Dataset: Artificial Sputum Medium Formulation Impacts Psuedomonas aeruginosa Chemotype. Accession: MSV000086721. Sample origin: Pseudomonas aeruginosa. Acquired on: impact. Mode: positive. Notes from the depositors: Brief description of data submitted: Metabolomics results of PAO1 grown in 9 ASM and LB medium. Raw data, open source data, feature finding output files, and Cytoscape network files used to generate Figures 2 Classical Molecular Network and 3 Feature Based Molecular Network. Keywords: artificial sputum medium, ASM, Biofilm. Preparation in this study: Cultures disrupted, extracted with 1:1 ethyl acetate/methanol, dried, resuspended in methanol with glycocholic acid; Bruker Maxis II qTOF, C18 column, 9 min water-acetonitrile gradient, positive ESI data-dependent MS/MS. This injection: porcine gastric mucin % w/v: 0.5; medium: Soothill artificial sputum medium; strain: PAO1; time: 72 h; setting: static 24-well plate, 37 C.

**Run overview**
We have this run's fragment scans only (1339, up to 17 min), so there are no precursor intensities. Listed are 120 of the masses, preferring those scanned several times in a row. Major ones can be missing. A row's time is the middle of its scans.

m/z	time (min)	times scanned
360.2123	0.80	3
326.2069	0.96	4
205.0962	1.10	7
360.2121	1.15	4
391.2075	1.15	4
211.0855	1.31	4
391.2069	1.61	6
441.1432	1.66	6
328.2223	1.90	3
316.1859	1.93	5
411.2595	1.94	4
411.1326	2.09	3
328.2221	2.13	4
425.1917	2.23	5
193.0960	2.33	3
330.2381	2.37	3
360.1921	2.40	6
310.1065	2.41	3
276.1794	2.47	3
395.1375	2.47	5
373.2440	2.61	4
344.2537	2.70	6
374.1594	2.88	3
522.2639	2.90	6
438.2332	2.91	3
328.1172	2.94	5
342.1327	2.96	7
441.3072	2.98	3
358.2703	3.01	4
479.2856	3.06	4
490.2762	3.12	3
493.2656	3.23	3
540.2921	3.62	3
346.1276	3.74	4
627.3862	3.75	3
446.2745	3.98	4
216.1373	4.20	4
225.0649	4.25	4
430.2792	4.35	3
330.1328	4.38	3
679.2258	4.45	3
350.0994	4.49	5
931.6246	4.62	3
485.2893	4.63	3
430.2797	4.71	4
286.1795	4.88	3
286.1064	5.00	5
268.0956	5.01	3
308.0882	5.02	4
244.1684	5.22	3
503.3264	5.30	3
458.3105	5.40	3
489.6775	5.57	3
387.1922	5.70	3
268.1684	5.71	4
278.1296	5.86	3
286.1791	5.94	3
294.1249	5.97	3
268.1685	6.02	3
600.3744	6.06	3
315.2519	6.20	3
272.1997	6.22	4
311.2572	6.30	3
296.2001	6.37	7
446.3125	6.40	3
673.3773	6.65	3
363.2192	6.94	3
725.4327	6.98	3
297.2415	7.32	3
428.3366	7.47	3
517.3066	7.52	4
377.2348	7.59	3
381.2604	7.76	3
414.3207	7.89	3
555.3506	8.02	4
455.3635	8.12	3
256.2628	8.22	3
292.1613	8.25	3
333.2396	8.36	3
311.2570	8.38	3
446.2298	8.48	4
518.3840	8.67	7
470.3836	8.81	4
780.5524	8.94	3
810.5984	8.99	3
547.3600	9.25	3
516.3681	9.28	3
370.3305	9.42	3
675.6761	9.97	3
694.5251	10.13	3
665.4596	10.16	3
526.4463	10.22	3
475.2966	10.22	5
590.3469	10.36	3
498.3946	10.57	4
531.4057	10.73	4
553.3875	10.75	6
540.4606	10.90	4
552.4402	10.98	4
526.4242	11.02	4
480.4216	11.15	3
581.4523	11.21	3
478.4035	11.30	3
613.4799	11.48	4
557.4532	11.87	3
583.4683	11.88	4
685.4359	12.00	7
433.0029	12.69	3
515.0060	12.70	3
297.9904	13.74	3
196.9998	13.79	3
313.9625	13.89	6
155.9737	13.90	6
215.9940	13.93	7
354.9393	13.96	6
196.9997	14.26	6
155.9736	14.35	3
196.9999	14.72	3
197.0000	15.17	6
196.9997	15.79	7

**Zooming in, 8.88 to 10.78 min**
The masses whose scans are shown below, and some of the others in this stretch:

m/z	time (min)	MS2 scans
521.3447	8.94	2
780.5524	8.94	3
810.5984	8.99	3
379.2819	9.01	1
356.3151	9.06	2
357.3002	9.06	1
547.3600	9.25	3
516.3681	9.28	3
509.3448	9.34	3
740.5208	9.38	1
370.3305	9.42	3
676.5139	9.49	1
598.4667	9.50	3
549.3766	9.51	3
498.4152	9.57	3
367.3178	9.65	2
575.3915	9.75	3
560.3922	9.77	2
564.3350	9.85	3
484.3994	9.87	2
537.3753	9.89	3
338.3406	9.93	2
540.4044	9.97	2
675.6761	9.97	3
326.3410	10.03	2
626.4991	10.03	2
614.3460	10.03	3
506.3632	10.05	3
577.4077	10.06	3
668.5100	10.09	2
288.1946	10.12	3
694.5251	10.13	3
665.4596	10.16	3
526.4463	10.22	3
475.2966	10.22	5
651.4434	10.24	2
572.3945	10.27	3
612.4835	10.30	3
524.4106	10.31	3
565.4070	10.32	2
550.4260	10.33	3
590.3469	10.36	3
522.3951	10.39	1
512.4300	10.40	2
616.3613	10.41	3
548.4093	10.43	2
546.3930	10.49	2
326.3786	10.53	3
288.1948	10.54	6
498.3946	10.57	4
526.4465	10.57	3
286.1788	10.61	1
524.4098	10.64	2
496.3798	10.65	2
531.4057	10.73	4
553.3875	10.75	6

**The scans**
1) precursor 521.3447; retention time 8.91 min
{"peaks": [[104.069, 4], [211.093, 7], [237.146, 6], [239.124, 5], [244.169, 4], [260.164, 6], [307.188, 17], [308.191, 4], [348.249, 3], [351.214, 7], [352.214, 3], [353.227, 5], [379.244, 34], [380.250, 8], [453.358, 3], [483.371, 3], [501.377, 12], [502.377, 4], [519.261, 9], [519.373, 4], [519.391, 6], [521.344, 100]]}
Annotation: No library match. Formula: undetermined. Low-mass fragments fit 104.069 C4H10NO2+.

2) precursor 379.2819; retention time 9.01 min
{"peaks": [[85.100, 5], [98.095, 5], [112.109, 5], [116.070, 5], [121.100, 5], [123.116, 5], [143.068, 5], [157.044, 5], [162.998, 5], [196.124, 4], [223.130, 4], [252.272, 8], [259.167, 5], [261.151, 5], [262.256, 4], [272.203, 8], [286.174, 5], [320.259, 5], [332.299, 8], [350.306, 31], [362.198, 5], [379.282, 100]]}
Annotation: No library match. Formula: undetermined. Low-mass fragments fit 123.116 C9H15+, 116.070 C5H10NO2+, 98.095 C6H12N+, 85.100 C6H13+.

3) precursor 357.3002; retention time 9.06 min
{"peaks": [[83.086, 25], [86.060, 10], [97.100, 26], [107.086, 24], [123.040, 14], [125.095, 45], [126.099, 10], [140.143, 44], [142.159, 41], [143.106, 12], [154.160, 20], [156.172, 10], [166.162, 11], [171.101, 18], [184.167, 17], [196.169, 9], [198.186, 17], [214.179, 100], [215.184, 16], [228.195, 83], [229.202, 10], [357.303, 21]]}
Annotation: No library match. Formula: undetermined. Low-mass fragments fit 142.159 C9H20N+, 140.143 C9H18N+, 107.086 C8H11+, 97.100 C7H13+, 86.060 C4H8NO+, 83.086 C6H11+.

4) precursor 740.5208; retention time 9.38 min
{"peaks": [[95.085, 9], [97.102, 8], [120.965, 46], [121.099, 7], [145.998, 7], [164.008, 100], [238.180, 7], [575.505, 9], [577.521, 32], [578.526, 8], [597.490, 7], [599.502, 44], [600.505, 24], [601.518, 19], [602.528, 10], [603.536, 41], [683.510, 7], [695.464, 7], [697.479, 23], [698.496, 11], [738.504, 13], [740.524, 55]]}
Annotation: Tentative composition C39H76NNaO8P+. Likely class: Glycerophospholipids.
Peaks:
  95.085 C7H11+
  97.102 C7H13+
  164.008 C2H8NNaO4P+
  238.180 C14H24NO2+
  575.505 C37H67O4+
  577.521 C37H69O4+
  599.502 C37H68NaO4+
  601.518 C37H70NaO4+
  695.464 C37H69NaO8P+
  697.479 C37H71NaO8P+
  740.524 C39H76NNaO8P+ precursor

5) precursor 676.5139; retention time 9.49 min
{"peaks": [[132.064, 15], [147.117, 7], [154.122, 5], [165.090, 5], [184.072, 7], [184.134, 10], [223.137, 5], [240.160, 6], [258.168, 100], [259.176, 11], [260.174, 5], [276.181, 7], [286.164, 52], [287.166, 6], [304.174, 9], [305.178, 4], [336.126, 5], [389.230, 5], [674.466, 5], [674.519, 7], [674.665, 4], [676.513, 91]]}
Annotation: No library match. Ranked ion formulas (unconfirmed): C40H70NO7+, score 0.51. If right, neutral C40H69NO7, [M+H]+. If C40H70NO7+: peaks explained: 389.230 C23H33O5+, 304.174 C14H26NO6+, 286.164 C14H24NO5+, 276.181 C13H26NO5+, 258.168 C13H24NO4+, 240.160 C13H22NO3+, 184.134 C10H18NO2+, 165.090 C10H13O2+, 154.122 C9H16NO+, 147.117 C11H15+, 132.064 C5H10NO3+.

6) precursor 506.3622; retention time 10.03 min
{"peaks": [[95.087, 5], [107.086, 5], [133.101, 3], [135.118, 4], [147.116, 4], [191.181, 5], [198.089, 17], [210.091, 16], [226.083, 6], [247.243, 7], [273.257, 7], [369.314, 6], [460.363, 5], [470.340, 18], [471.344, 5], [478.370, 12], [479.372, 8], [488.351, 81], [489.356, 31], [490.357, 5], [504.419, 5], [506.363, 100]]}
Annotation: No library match. Ranked ion formulas (unconfirmed): C33H48NO3+, score 0.83. If C33H48NO3+: assigned product ions: 488.351 C33H46NO2+, 478.370 C32H48NO2+, 470.340 C33H44NO+, 369.314 C26H41O+, 273.257 C20H33+, 247.243 C18H31+, 210.091 C14H12NO+, 198.089 C13H12NO+, 147.116 C11H15+, 133.101 C10H13+, 107.086 C8H11+, 95.087 C7H11+. Mass differences fit H2O to 488.351, CO to 478.370, 2 H2O to 470.340.

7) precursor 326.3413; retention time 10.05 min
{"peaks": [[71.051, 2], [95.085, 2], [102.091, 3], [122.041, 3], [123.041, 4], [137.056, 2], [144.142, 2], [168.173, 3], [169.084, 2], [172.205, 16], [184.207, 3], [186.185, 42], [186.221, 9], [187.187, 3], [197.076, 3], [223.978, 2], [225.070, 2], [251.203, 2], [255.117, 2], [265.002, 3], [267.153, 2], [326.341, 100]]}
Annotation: Tentative composition C21H44NO+. This scan alone may not settle the call.
Peaks:
  102.091 C5H12NO+
  168.173 C11H22N+
  172.205 C11H26N+
  184.207 C12H26N+
  186.185 C11H24NO+
  186.221 C12H28N+
  326.341 C21H44NO+ precursor

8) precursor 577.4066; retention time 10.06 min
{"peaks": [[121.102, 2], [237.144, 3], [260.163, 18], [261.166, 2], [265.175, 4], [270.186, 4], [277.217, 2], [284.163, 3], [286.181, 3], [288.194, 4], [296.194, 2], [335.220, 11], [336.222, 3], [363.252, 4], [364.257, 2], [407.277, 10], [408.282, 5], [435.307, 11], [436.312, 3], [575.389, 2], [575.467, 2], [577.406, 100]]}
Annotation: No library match. Formula: undetermined. Low-mass fragments fit 121.102 C9H13+.

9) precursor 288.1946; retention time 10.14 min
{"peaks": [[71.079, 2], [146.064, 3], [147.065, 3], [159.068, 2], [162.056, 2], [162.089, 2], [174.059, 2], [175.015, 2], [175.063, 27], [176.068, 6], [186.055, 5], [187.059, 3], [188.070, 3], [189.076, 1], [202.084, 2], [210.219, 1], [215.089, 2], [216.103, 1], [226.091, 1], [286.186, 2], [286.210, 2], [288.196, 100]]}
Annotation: Ion formula C18H26NO2+; adduct and structure open. This scan alone may not settle the call.
Peaks:
  162.089 C10H12NO+
  188.070 C11H10NO2+
  202.084 C12H12NO2+
  216.103 C13H14NO2+
  288.196 C18H26NO2+ precursor

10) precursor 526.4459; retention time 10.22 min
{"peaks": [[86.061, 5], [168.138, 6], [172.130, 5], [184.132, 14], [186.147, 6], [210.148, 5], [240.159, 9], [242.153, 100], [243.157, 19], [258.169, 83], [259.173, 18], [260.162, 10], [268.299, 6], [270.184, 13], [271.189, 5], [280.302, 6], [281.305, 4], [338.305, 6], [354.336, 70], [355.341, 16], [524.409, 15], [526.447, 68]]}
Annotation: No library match. Ranked ion formulas (unconfirmed): C31H60NO5+, score 0.55. If C31H60NO5+: peaks explained: 354.336 C22H44NO2+, 338.305 C21H40NO2+, 270.184 C18H24NO+, 268.299 C18H38N+, 260.162 C16H22NO2+, 258.169 C13H24NO4+, 242.153 C16H20NO+, 240.159 C13H22NO3+, 210.148 C12H20NO2+, 186.147 C10H20NO2+, 184.132 C10H18NO2+, 168.138 C10H18NO+.

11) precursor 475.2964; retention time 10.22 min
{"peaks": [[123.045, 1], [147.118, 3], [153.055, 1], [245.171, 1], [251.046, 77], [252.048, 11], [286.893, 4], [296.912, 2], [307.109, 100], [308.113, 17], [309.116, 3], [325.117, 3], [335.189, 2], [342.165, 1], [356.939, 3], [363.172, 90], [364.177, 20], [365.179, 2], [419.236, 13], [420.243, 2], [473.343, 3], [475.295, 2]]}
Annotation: Likely formula C28H43O4P ([M+H]+, ion C28H44O4P+). Likely class: Organic phosphoric acids and derivatives.
Peaks:
  307.109 C16H20O4P+
  363.172 C20H28O4P+
  419.236 C24H36O4P+
  475.295 C28H44O4P+ precursor

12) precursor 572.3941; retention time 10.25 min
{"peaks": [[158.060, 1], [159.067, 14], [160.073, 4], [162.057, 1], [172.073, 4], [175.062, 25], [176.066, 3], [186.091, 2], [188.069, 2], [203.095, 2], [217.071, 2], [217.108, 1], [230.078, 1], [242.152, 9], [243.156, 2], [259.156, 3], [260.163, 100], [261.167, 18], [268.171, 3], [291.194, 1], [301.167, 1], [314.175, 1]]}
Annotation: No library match. Ranked ion formulas (unconfirmed): C34H54NO6+, score 0.30.

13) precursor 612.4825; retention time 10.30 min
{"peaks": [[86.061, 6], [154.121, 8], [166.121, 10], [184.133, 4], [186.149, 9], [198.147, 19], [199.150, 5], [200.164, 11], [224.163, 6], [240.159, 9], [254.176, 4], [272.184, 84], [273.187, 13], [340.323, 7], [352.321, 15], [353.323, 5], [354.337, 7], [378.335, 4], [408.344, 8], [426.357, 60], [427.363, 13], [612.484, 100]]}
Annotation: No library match. Ranked ion formulas (unconfirmed): C35H66NO7+, score 0.54. If C35H66NO7+: fragment formulas: 426.357 C25H48NO4+, 408.344 C25H46NO3+, 378.335 C24H44NO2+, 354.337 C22H44NO2+, 352.321 C22H42NO2+, 340.323 C21H42NO2+, 272.184 C14H26NO4+, 254.176 C14H24NO3+, 240.159 C13H22NO3+, 224.163 C13H22NO2+, 200.164 C11H22NO2+, 198.147 C11H20NO2+, 186.149 C10H20NO2+, 184.133 C10H18NO2+, 166.121 C10H16NO+, 154.121 C9H16NO+.

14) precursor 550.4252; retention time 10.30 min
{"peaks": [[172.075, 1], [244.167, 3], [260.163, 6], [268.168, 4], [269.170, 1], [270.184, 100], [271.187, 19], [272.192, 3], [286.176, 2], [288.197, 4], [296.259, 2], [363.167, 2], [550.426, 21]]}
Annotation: Tentative composition C36H56NO3+.
Possible structures for C36H55NO3 [M+H]+ (probability):
  CCCCCC=CCC=CCCCCCCCC(=O)OCCCCCCCCCc1cc(=O)c2ccccc2[nH]1 (in silico), p=11%
  something else, p=89%
Peaks:
  260.163 C16H22NO2+
  270.184 C18H24NO+
  550.426 C36H56NO3+ precursor

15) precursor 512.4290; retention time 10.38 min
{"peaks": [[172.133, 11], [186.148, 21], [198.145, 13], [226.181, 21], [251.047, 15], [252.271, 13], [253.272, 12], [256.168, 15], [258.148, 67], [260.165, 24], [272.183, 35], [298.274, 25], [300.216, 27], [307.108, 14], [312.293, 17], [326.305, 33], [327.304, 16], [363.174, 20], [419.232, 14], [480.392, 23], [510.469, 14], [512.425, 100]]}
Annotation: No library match. Ranked ion formulas (unconfirmed): C30H58NO5+, score 0.56. If C30H58NO5+: peaks explained: 326.305 C20H40NO2+, 300.216 C16H30NO4+, 298.274 C18H36NO2+, 272.183 C14H26NO4+, 260.165 C16H22NO2+, 256.168 C17H22NO+, 226.181 C13H24NO2+, 186.148 C10H20NO2+, 172.133 C9H18NO2+.

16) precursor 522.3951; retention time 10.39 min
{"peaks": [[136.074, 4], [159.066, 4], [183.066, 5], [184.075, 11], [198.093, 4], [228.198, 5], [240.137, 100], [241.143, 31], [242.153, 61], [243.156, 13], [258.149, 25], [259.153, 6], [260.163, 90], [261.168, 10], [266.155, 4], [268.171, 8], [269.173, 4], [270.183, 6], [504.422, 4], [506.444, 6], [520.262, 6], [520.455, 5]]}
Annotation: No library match. Ranked ion formulas (unconfirmed): C27H56NO8+, score 0.32.

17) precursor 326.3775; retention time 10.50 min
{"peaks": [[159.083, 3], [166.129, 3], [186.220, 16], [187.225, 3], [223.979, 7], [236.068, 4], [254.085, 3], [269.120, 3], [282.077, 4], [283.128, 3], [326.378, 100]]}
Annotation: Tentatively Didecyl-dimethylammonium, CCCCCCCCCC[N+](C)(C)CCCCCCCCCC or a related isomer (C22H48N, [M]+).

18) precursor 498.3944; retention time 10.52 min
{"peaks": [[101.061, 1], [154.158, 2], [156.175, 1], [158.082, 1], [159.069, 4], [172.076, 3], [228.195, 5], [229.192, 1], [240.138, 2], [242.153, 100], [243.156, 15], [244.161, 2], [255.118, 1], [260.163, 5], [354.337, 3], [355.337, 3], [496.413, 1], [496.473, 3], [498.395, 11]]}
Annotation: Tentative composition C32H52NO3+.
Peaks:
  228.195 C13H26NO2+
  242.153 C16H20NO+
  260.163 C16H22NO2+
  498.395 C32H52NO3+ precursor

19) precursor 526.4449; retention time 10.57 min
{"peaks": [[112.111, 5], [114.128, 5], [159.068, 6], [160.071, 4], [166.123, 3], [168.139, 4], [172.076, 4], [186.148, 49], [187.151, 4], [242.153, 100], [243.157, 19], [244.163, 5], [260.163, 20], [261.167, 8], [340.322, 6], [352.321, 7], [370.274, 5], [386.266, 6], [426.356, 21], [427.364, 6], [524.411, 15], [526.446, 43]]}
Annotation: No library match. Ranked ion formulas (unconfirmed): C31H60NO5+, score 0.67. If C31H60NO5+: peaks explained: 426.356 C25H48NO4+, 352.321 C22H42NO2+, 340.322 C21H42NO2+, 260.163 C16H22NO2+, 242.153 C16H20NO+, 186.148 C10H20NO2+.

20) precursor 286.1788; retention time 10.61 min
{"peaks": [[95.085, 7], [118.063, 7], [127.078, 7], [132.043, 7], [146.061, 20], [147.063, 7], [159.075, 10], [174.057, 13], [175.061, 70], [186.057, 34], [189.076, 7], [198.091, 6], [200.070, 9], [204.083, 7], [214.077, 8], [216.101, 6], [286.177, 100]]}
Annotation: Likely formula C18H23NO2 ([M+H]+, ion C18H24NO2+). Likely class: Quinolines and derivatives.
Peaks:
  95.085 C7H11+
  118.063 C8H8N+
  132.043 C8H6NO+
  146.061 C9H8NO+
  198.091 C13H12NO+
  200.070 C12H10NO2+
  216.101 C13H14NO2+
  286.177 C18H24NO2+ precursor

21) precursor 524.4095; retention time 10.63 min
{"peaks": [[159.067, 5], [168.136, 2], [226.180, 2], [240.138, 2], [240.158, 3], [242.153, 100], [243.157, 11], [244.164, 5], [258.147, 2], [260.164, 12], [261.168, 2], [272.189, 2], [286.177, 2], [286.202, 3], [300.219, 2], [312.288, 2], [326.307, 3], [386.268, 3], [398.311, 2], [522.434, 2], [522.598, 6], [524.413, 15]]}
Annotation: Likely formula C34H53NO3 ([M+H]+, ion C34H54NO3+). This scan alone may not settle the call.
Possible structures for C34H53NO3 [M+H]+ (probability):
  CCCCCCCCC=CCCCCCCCC(=O)OCCCCCCCc1cc(=O)c2ccccc2[nH]1 (in silico), p=15%
  something else, p=85%
Peaks:
  242.153 C16H20NO+
  260.164 C16H22NO2+
  524.413 C34H54NO3+ precursor

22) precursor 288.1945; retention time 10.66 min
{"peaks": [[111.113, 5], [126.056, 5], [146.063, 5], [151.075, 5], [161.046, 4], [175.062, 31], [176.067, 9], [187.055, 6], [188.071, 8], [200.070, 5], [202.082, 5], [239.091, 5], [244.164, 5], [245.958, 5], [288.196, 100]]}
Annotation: Tentative composition C18H26NO2+.

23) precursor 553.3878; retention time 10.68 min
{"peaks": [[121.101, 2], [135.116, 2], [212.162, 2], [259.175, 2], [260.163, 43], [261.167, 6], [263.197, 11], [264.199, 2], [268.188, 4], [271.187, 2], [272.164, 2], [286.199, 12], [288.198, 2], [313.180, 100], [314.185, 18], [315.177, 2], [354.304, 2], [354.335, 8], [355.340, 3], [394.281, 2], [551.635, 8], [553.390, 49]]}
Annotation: Tentative composition C30H58NaO5S+. This scan alone may not settle the call.
Possible structures for C30H58O5S [M+Na]+ (probability):
  Didodecyl 3,3'-sulphinylbispropionate, CCCCCCCCCCCCOC(=O)CC[S+]([O-])CCC(=O)OCCCCCCCCCCCC, p=24%
  something else, p=76%

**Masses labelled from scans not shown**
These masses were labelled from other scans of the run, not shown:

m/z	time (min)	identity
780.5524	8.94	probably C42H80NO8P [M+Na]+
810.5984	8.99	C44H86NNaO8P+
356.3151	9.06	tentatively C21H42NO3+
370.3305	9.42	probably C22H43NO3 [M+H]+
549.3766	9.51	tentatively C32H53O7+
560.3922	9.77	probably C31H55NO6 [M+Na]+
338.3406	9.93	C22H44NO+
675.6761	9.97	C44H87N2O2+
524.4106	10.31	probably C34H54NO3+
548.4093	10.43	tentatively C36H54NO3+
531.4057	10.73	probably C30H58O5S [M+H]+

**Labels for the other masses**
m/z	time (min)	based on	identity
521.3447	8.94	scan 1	unassigned
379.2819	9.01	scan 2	unassigned
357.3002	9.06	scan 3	unassigned
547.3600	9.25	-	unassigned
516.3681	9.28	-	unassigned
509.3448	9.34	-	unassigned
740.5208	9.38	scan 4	tentatively C39H76NNaO8P+
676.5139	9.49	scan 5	unassigned
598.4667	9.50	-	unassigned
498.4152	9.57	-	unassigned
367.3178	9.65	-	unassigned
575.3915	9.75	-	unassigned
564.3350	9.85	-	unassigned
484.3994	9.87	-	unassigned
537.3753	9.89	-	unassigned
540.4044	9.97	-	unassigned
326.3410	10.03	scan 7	tentatively C21H44NO+
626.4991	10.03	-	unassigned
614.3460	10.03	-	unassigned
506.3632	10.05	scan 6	unassigned
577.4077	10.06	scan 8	unassigned
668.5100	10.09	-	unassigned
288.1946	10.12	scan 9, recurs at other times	probably C18H26NO2+ (perhaps background, or a peak's tail)
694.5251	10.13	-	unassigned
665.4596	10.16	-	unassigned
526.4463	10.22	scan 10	unassigned
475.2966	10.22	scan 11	probably C28H43O4P [M+H]+
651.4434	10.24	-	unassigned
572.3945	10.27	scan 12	unassigned
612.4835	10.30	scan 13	unassigned
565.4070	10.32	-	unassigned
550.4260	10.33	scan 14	tentatively C36H56NO3+
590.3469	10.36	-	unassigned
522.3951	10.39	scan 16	unassigned
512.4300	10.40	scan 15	unassigned
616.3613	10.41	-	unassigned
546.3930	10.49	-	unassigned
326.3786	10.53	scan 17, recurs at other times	tentatively Didecyl-dimethylammonium or an isomer, C22H48N [M]+, usually a lab contaminant (perhaps background, or a peak's tail)
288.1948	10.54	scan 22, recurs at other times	tentatively C18H26NO2+ (perhaps background, or a peak's tail)
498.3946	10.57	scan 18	tentatively C32H52NO3+
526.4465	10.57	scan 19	unassigned
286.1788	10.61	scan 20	probably C18H23NO2 [M+H]+
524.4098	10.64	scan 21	probably C34H53NO3 [M+H]+
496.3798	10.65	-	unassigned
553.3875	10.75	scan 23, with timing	probably [M+Na]+ of the molecule that gives 531.4057 (C30H58O5S)

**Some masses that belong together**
- At 10.73 min, 2 masses probably come from one molecule, C30H58O5S: 531.4057 [M+H]+ and 553.3875 [M+Na]+.